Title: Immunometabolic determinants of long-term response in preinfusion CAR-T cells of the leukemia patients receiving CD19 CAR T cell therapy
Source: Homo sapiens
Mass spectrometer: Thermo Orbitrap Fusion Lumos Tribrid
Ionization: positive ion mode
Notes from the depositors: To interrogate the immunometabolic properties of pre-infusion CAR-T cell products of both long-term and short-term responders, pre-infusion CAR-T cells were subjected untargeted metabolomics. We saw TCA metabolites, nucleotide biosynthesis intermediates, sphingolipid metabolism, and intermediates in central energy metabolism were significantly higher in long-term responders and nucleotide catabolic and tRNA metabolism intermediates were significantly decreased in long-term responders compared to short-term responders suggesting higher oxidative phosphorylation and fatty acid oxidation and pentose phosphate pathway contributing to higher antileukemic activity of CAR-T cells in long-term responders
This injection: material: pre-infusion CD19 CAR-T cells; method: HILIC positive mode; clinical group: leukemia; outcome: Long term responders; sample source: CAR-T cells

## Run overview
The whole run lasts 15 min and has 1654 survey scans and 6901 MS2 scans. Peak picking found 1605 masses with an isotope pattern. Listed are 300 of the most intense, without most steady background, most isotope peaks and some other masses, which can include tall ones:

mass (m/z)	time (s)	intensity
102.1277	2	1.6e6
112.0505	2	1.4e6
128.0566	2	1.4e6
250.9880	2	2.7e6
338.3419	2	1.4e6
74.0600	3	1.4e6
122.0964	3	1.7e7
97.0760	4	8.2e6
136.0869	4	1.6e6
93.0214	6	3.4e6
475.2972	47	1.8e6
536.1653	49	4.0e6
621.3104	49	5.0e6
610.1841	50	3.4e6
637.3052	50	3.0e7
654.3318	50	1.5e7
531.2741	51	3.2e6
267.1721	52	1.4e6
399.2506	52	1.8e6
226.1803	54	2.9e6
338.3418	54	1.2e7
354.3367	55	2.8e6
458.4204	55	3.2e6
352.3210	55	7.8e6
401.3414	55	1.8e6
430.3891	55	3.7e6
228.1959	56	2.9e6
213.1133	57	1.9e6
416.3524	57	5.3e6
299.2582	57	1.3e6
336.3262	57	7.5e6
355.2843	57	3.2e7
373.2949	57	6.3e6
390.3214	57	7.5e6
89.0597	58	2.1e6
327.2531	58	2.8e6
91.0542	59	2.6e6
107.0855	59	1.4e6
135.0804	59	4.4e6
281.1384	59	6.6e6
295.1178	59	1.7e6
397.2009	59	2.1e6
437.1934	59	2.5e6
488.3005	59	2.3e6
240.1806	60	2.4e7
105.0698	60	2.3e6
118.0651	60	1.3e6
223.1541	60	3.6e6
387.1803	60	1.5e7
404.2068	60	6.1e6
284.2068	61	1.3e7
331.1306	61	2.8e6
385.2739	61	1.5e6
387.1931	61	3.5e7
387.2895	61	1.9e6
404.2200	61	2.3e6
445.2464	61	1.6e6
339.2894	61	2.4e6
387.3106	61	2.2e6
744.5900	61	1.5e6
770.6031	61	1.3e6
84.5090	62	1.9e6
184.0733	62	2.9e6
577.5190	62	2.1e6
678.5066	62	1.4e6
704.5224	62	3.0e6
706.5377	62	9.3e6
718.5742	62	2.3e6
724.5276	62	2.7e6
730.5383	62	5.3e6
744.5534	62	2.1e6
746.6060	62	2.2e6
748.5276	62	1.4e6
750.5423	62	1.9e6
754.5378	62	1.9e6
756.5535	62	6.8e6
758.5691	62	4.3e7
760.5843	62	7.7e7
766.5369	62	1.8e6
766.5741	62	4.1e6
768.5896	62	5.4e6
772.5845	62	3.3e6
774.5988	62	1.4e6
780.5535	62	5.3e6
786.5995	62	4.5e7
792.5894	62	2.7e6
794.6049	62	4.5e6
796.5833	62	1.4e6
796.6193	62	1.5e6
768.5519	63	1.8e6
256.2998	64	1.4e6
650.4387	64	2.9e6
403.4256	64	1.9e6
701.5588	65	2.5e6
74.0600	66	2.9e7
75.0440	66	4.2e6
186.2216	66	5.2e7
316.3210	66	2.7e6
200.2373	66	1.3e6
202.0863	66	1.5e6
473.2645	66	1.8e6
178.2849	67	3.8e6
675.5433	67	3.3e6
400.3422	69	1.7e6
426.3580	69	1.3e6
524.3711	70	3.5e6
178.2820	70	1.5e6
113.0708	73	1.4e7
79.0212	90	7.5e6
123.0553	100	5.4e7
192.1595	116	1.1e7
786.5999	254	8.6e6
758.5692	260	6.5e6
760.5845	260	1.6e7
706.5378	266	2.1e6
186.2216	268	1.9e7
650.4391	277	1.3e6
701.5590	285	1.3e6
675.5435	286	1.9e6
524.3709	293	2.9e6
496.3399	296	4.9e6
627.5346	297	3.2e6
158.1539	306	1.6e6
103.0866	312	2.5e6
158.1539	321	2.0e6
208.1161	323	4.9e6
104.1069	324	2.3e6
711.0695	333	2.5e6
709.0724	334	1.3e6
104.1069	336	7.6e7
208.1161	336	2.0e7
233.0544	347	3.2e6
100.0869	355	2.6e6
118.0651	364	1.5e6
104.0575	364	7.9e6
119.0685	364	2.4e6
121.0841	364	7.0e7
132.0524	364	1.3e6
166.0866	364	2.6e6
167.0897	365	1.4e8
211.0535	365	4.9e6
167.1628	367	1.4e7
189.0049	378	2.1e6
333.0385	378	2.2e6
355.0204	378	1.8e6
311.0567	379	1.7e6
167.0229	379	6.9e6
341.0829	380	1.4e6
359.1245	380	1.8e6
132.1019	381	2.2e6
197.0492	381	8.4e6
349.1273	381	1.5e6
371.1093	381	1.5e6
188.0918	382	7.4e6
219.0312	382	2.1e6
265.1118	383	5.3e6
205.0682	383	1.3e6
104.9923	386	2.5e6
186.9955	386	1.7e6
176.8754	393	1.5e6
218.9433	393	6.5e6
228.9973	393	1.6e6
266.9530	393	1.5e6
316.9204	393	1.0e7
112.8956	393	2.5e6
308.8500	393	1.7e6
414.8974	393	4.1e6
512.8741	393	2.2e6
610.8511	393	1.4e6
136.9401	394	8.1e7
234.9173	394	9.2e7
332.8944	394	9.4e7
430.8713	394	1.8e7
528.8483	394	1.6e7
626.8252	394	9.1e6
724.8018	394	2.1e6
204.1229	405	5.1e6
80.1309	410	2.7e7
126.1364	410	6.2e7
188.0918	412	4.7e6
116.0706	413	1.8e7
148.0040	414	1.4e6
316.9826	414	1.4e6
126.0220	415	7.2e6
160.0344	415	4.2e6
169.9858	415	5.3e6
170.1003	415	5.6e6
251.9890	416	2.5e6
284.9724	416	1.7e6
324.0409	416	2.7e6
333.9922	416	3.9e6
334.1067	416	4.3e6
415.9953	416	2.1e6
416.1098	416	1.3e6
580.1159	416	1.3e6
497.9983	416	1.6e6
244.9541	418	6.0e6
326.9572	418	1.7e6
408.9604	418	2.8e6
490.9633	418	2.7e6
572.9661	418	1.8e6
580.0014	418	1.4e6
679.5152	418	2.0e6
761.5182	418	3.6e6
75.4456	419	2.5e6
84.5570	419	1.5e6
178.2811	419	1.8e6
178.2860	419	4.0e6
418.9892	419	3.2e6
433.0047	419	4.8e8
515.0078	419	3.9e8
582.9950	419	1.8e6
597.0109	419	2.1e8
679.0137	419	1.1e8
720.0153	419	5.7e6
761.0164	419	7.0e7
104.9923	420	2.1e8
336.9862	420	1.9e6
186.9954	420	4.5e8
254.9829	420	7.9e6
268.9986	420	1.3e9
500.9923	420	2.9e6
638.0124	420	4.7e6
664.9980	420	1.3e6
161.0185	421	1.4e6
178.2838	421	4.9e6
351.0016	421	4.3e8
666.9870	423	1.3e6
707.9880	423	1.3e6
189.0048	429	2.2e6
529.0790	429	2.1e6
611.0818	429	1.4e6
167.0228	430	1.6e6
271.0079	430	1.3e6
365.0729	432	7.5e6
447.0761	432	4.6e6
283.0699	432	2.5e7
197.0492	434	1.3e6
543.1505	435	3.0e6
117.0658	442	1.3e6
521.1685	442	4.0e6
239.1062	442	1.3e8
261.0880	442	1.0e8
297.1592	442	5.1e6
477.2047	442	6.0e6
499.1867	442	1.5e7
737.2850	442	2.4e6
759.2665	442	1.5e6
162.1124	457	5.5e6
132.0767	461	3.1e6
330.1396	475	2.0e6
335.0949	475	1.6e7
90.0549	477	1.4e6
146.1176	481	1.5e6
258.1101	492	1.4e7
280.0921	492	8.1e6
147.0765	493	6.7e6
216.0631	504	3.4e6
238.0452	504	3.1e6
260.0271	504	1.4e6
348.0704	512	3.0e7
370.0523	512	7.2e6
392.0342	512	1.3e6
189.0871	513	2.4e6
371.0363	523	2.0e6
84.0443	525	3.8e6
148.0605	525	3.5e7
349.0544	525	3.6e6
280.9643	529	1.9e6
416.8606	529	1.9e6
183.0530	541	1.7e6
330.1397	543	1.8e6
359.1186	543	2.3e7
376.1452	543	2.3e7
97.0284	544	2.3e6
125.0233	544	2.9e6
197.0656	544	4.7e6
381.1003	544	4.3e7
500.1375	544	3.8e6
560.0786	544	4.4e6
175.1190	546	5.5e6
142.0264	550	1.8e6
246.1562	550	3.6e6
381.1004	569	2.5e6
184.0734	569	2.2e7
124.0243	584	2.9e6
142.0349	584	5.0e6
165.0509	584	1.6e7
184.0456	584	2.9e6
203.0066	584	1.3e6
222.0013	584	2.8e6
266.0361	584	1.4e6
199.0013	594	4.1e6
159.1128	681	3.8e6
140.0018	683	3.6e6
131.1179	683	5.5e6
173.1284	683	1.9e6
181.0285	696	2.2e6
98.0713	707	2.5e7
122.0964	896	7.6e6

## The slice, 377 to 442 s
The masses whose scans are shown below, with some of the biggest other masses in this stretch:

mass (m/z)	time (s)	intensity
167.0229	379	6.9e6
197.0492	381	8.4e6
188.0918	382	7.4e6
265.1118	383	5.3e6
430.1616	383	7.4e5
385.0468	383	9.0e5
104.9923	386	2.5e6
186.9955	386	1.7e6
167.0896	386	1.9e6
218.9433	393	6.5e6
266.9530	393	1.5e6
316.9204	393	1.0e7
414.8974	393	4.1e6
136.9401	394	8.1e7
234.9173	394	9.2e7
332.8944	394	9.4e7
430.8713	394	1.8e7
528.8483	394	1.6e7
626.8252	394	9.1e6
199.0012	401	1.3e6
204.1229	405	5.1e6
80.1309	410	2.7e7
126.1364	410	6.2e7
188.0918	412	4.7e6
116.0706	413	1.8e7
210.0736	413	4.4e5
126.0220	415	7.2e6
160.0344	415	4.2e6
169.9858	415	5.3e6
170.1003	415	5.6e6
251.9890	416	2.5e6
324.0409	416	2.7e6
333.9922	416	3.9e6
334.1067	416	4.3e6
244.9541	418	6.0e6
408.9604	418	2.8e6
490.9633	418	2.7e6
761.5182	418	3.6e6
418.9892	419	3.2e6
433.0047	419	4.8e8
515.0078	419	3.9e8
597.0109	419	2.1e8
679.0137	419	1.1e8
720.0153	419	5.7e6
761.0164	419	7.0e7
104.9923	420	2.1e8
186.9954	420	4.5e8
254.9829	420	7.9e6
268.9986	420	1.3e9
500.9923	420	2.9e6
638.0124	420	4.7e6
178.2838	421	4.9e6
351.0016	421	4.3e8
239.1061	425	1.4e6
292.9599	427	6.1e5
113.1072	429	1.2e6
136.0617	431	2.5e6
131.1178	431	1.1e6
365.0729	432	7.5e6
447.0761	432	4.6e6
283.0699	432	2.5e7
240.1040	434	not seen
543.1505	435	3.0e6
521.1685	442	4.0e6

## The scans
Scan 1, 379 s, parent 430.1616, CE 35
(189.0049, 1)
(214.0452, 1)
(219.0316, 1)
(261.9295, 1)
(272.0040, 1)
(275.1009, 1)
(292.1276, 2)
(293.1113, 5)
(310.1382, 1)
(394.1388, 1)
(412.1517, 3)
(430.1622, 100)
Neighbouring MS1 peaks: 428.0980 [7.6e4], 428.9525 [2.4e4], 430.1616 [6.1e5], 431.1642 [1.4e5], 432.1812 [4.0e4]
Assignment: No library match. Candidate ion formulas, none certain: C16H29N3NaO7S+, score 0.72; C22H28N3O2S2+, score 0.28. If right, neutral C16H29N3O7S, [M+Na]+. Assuming C16H29N3NaO7S+: assigned product ions: 412.1517 C16H27N3NaO6S+, 310.1382 C12H21N3NaO5+, 293.1113 C12H18N2NaO5+, 292.1276 C12H19N3NaO4+, 214.0452 C7H8N3O5+. Precursor loses H2O to 412.1517.

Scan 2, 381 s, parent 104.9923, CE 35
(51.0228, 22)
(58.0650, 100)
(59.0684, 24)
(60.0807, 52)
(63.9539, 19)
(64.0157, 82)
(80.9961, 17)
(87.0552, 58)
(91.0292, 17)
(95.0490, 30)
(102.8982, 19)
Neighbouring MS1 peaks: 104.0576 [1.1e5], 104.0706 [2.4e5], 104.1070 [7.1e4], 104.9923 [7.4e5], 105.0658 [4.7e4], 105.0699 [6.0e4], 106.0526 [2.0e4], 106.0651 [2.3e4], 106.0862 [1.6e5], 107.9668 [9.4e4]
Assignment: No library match. No formula scored well.

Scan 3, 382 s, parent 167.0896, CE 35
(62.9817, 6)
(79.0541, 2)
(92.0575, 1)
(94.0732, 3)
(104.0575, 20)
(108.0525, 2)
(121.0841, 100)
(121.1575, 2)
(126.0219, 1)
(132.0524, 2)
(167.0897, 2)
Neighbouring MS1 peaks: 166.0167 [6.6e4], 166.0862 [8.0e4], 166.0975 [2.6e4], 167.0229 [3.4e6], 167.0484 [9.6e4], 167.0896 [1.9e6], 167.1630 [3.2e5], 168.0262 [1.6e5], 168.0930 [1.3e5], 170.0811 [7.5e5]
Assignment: Composition C9H12NO2+; not identified further. What was isolated is the M+1 isotope of that ion. The spectrum may be mixed.

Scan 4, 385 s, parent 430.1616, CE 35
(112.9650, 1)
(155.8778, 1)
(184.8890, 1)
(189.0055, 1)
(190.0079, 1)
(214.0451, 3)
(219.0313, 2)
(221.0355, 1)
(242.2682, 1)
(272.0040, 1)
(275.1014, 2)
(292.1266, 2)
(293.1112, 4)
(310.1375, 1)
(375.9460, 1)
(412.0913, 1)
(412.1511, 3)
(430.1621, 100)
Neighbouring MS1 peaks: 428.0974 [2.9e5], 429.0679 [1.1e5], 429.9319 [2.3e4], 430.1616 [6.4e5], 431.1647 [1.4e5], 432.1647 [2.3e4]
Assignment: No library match. Candidate ion formulas, none certain: C22H28N3O2S2+, score 0.37; C16H29N3NaO7S+, score 0.25. Precursor loses H2O to 412.1511.

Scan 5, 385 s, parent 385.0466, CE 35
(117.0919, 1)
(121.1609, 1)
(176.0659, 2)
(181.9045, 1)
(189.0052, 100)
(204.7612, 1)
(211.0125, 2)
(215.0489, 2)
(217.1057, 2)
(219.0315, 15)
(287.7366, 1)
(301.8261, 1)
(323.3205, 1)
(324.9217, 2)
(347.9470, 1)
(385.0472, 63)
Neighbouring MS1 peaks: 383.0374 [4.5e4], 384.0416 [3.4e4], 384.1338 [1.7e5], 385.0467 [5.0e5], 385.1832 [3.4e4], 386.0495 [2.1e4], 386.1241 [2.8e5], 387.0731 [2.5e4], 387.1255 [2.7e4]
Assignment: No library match. Candidate ion formulas, none certain: C16H14N2NaO6S+, score 0.12.

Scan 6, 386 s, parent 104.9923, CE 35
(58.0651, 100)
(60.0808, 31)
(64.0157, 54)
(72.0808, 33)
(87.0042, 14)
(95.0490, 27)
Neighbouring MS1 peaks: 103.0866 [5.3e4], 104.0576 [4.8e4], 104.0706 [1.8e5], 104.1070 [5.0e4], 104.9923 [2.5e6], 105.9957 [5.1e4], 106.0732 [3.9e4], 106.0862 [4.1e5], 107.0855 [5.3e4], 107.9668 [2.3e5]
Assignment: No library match. No formula scored well.

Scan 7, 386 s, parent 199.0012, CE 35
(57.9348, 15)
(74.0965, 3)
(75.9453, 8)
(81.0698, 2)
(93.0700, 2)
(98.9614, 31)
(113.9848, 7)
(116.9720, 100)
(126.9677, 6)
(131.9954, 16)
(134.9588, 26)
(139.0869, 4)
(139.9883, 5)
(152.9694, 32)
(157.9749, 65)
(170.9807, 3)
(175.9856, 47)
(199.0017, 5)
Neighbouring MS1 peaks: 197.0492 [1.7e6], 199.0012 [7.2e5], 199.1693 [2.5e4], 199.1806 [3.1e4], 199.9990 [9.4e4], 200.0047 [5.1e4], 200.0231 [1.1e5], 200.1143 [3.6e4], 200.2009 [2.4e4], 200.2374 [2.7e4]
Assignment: Likely inorganic or metal-containing ion.

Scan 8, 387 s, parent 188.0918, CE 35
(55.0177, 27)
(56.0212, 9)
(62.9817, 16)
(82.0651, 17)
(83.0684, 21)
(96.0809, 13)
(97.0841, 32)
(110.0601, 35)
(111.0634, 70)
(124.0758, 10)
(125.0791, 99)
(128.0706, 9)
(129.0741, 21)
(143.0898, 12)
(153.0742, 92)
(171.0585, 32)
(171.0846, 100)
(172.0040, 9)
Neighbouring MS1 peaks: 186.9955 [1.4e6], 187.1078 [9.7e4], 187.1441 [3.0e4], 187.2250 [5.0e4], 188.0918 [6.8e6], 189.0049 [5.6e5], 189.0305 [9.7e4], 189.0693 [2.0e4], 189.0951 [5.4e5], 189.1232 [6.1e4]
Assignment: Tentative composition C8H14NO4+. Much of the strong signal is not assigned to this ion.

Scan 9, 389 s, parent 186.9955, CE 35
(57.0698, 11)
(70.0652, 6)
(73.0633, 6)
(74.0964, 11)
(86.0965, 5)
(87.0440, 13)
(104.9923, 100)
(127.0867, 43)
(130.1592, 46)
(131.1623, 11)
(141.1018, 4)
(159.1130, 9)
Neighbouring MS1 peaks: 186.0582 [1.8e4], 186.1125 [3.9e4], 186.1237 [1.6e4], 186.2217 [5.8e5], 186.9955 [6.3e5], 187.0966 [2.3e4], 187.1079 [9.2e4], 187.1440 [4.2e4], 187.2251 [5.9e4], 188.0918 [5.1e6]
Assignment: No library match. No formula scored well.

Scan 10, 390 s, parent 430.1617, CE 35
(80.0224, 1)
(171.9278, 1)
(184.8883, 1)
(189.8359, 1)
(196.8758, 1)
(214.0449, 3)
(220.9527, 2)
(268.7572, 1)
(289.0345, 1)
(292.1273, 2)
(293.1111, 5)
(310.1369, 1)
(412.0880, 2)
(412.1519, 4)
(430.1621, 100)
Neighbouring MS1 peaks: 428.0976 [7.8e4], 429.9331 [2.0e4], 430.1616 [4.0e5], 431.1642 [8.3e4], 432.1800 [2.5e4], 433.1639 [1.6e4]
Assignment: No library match. Candidate ion formulas, none certain: C16H29N3NaO7S+, score 0.67. If right, neutral C16H29N3O7S, [M+Na]+. Assuming C16H29N3NaO7S+: fragment formulas: 412.1519 C16H27N3NaO6S+, 310.1369 C12H21N3NaO5+, 293.1111 C12H18N2NaO5+, 292.1273 C12H19N3NaO4+, 289.0345 C9H14NaO7S+. Precursor loses H2O to 412.1519.

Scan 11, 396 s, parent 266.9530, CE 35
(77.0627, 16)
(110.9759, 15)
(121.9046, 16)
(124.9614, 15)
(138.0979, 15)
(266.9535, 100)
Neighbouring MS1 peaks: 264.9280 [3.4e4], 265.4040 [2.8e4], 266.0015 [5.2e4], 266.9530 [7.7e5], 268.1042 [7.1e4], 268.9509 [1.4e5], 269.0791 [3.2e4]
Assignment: Likely inorganic or metal-containing ion.

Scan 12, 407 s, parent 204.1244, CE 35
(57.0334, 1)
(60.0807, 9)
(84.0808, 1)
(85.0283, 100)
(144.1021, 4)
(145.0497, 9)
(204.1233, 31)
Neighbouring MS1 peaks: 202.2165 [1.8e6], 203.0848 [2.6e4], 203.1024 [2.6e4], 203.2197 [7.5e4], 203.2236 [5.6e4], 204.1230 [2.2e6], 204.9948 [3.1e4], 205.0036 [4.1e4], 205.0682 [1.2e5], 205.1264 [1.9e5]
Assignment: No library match. No formula scored well. By mass alone: 145.0497 C6H9O4+, 85.0283 C4H5O2+, 60.0807 C3H10N+. Possible markers: 85.0283 (the acylcarnitine marker).

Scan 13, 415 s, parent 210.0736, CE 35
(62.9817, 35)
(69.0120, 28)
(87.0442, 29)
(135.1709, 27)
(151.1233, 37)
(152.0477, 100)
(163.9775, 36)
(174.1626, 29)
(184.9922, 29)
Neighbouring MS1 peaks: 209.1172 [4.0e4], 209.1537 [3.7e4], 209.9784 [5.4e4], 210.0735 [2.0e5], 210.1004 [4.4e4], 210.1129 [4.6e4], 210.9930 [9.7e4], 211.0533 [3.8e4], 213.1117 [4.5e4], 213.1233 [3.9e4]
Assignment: Composition C8H13NNaO4+; not identified further. Another ion of the same compound would help confirm this. Much of the strong signal is not assigned to this ion.

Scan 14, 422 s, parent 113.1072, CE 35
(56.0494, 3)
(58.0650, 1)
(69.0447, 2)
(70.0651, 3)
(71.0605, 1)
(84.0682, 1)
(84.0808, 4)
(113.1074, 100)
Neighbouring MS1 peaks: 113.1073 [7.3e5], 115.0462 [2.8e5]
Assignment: [M+H]+, C6H12N2, C1CN2CCN1CC2, 1,4-Diazabicyclo[2.2.2]octane [level 2]. (Organoheterocyclic compounds > Diazinanes).
Peaks: 56.0494: C3H6N+; 58.0650: C3H8N+; 70.0651: C4H8N+; 84.0808: C5H10N+; 113.1074: C6H13N2+ (precursor)

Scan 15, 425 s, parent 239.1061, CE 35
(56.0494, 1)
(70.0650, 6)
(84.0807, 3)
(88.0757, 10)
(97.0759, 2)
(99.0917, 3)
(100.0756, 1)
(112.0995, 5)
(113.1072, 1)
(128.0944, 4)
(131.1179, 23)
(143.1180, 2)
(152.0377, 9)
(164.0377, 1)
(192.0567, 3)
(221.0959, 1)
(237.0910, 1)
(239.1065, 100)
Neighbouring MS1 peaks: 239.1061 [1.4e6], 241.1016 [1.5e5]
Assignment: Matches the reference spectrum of 4-(2-Hydroxyethyl)-1-piperazineethanesulfonic acid. Formula C8H18N2O4S, ion [M+H]+, structure O=S(=O)(O)CCN1CCN(CCO)CC1. Class: Organoheterocyclic compounds > Diazinanes.
Peaks: 70.0650: C4H8N+; 84.0807: C5H10N+; 88.0757: C4H10NO+; 97.0759: C5H9N2+; 99.0917: C5H11N2+; 100.0756: C5H10NO+; 131.1179: C6H15N2O+; 143.1180: C7H15N2O+; 152.0377: C4H10NO3S+; 164.0377: C5H10NO3S+; 221.0959: C8H17N2O3S+; 239.1065: C8H19N2O4S+ (precursor)

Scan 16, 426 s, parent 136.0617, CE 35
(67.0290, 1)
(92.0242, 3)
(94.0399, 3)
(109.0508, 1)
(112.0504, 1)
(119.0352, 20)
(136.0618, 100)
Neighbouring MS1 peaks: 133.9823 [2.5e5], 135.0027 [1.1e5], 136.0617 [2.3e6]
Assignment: Putatively Adenine (C5H5N5, [M+H]+): Nc1ncnc2[nH]cnc12. Belongs to Organoheterocyclic compounds > Imidazopyrimidines.
Peaks: 67.0290: C3H3N2+; 92.0242: C4H2N3+; 94.0399: C4H4N3+; 109.0508: C4H5N4+; 119.0352: C5H3N4+; 136.0618: C5H6N5+ (precursor)

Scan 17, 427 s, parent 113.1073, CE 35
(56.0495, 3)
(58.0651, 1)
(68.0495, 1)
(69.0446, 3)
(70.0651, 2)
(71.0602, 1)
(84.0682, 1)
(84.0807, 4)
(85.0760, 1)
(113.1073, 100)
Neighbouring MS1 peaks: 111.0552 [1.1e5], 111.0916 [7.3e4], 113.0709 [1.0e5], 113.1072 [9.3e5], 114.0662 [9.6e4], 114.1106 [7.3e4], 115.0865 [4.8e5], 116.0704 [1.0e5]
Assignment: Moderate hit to 1,4-Diazabicyclo[2.2.2]octane, C1CN2CCN1CC2; C6H12N2 as [M+H]+. The formula is firmer than the structure. (Organoheterocyclic compounds / Diazinanes).
Peaks: 56.0495: C3H6N+; 58.0651: C3H8N+; 70.0651: C4H8N+; 84.0807: C5H10N+; 113.1073: C6H13N2+ (precursor)

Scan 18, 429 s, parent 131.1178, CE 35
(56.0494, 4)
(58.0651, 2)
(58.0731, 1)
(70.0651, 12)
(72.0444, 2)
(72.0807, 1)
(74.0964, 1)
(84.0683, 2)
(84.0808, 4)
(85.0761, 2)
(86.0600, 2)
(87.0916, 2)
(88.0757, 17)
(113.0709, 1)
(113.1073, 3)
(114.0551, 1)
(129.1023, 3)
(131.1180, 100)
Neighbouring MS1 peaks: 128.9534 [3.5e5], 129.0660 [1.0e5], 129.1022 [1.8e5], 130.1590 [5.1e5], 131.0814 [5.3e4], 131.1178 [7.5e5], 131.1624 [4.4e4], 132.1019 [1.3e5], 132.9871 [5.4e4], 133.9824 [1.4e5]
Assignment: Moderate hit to 1-Piperazineethanol, OCCN1CCNCC1; C6H14N2O as [M+H]+. The formula is firmer than the structure.
Peaks: 56.0494: C3H6N+; 58.0651: C3H8N+; 70.0651: C4H8N+; 84.0808: C5H10N+; 88.0757: C4H10NO+; 113.1073: C6H13N2+; 131.1180: C6H15N2O+ (precursor)

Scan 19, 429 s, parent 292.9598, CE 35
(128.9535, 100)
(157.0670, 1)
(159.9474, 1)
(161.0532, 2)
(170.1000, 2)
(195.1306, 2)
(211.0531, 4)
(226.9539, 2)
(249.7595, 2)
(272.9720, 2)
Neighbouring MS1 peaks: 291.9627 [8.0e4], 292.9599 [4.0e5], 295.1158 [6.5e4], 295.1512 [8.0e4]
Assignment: Likely inorganic or metal-containing ion.

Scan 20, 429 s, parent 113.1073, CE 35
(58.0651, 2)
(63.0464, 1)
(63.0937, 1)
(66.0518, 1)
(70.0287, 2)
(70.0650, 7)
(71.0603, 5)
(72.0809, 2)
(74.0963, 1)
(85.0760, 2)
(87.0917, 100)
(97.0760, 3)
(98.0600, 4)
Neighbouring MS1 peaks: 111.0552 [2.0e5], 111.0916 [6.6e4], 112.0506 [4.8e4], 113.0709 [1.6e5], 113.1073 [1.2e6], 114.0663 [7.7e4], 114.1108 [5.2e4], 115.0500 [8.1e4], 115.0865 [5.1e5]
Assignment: Composition C6H13N2+; not identified further.
Peaks: 70.0650: C4H8N+; 71.0603: C3H7N2+; 87.0917: C4H11N2+

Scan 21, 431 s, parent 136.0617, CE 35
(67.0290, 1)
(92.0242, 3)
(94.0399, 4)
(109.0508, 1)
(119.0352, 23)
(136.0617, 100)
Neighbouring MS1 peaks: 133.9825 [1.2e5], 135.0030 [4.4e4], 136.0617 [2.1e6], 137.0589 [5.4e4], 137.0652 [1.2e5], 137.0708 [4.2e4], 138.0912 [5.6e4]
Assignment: [M+H]+ of Adenine (C5H5N5); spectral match. Nc1ncnc2[nH]cnc12. Compound class: Imidazopyrimidines.
Peaks: 67.0290: C3H3N2+; 92.0242: C4H2N3+; 94.0399: C4H4N3+; 109.0508: C4H5N4+; 119.0352: C5H3N4+; 136.0617: C5H6N5+ (precursor)

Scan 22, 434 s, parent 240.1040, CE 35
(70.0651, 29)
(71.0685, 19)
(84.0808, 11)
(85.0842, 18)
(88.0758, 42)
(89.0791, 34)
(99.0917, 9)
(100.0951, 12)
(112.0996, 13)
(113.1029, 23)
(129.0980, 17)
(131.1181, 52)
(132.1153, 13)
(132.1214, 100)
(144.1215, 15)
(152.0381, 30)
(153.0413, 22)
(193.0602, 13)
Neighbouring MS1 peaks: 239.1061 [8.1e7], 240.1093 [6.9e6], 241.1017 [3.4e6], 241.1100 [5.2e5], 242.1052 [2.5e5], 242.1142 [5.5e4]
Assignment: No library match. No formula scored well. By mass alone: 88.0758 C4H10NO+, 84.0808 C5H10N+, 70.0651 C4H8N+. Possible markers: 70.0651 (proline immonium).

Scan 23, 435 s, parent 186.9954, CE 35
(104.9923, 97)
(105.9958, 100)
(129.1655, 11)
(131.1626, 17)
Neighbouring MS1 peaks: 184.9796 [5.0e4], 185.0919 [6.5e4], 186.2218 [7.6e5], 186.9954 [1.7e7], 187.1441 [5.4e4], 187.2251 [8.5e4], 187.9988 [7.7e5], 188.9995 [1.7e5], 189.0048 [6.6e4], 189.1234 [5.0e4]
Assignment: Likely salt cluster ion: C4H6O4Na3+. A better scan would help confirm this.

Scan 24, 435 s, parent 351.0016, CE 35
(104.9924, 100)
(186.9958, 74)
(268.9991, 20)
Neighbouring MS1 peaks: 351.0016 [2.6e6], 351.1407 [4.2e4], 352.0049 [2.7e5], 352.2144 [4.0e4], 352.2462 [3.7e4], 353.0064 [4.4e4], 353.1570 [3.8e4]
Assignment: Likely salt cluster ion: C8H12O8Na5+.

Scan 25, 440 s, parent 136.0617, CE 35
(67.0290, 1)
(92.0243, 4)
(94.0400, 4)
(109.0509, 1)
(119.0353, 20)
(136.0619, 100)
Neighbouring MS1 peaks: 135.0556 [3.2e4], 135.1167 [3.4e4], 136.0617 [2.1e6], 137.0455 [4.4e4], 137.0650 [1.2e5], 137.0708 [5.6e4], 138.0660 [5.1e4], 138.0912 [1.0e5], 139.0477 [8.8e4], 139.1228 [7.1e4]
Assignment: Putatively Adenine (C5H5N5, [M+H]+): Nc1ncnc2[nH]cnc12. (Imidazopyrimidines).
Peaks: 67.0290: C3H3N2+; 92.0243: C4H2N3+; 94.0400: C4H4N3+; 109.0509: C4H5N4+; 119.0353: C5H3N4+; 136.0619: C5H6N5+ (precursor)

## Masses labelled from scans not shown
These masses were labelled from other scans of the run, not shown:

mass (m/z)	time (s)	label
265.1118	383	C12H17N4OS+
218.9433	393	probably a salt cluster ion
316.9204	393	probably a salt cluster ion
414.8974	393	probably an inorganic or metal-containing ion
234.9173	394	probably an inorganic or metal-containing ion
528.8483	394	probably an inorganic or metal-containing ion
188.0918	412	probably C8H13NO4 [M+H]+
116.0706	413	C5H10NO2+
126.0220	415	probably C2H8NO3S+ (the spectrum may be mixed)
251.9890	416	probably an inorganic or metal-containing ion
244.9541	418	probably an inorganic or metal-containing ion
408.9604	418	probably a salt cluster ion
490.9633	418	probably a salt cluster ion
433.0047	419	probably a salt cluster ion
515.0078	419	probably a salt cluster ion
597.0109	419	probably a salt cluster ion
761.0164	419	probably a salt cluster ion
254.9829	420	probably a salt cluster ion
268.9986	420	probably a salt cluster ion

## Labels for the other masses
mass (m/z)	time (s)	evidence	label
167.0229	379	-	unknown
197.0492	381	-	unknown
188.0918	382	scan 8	tentatively C8H14NO4+ (the spectrum may be mixed)
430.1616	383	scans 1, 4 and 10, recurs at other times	unknown (perhaps background, or a peak's tail)
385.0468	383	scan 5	unknown
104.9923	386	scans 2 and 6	unknown
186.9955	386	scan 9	unknown
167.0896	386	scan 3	perhaps an isotope peak of C9H12NO2+
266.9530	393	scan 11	probably an inorganic or metal-containing ion
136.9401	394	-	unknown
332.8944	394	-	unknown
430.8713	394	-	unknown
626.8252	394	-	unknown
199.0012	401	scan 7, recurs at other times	probably an inorganic or metal-containing ion (perhaps background, or a peak's tail)
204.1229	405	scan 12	unknown
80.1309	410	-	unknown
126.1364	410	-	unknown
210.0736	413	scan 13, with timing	probably [M+Na]+ of the molecule that gives 188.0918 (C8H13NO4)
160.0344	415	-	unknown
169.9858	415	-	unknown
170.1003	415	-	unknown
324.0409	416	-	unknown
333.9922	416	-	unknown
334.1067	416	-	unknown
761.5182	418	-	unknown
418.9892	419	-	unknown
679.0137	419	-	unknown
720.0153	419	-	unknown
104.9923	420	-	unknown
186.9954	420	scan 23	probably a salt cluster ion
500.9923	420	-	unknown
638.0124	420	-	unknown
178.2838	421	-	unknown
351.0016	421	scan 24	probably a salt cluster ion
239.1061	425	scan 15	putatively 4-(2-Hydroxyethyl)-1-piperazineethanesulfonic acid, C8H18N2O4S [M+H]+, usually a lab contaminant
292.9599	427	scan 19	probably an inorganic or metal-containing ion
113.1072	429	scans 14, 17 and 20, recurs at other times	putatively 1,4-Diazabicyclo[2.2.2]octane, C6H12N2 [M+H]+, usually a lab contaminant (perhaps background, or a peak's tail)
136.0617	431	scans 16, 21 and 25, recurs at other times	putatively Adenine, C5H5N5 [M+H]+ (perhaps background, or a peak's tail)
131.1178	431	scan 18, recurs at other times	tentatively 1-Piperazineethanol or an isomer, C6H14N2O [M+H]+, usually a lab contaminant (perhaps background, or a peak's tail)
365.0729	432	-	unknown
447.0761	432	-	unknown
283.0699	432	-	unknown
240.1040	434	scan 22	unknown
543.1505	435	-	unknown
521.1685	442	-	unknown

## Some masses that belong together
- At 412 s, 2 masses probably come from one molecule, C8H13NO4: 188.0918 [M+H]+ and 210.0736 [M+Na]+.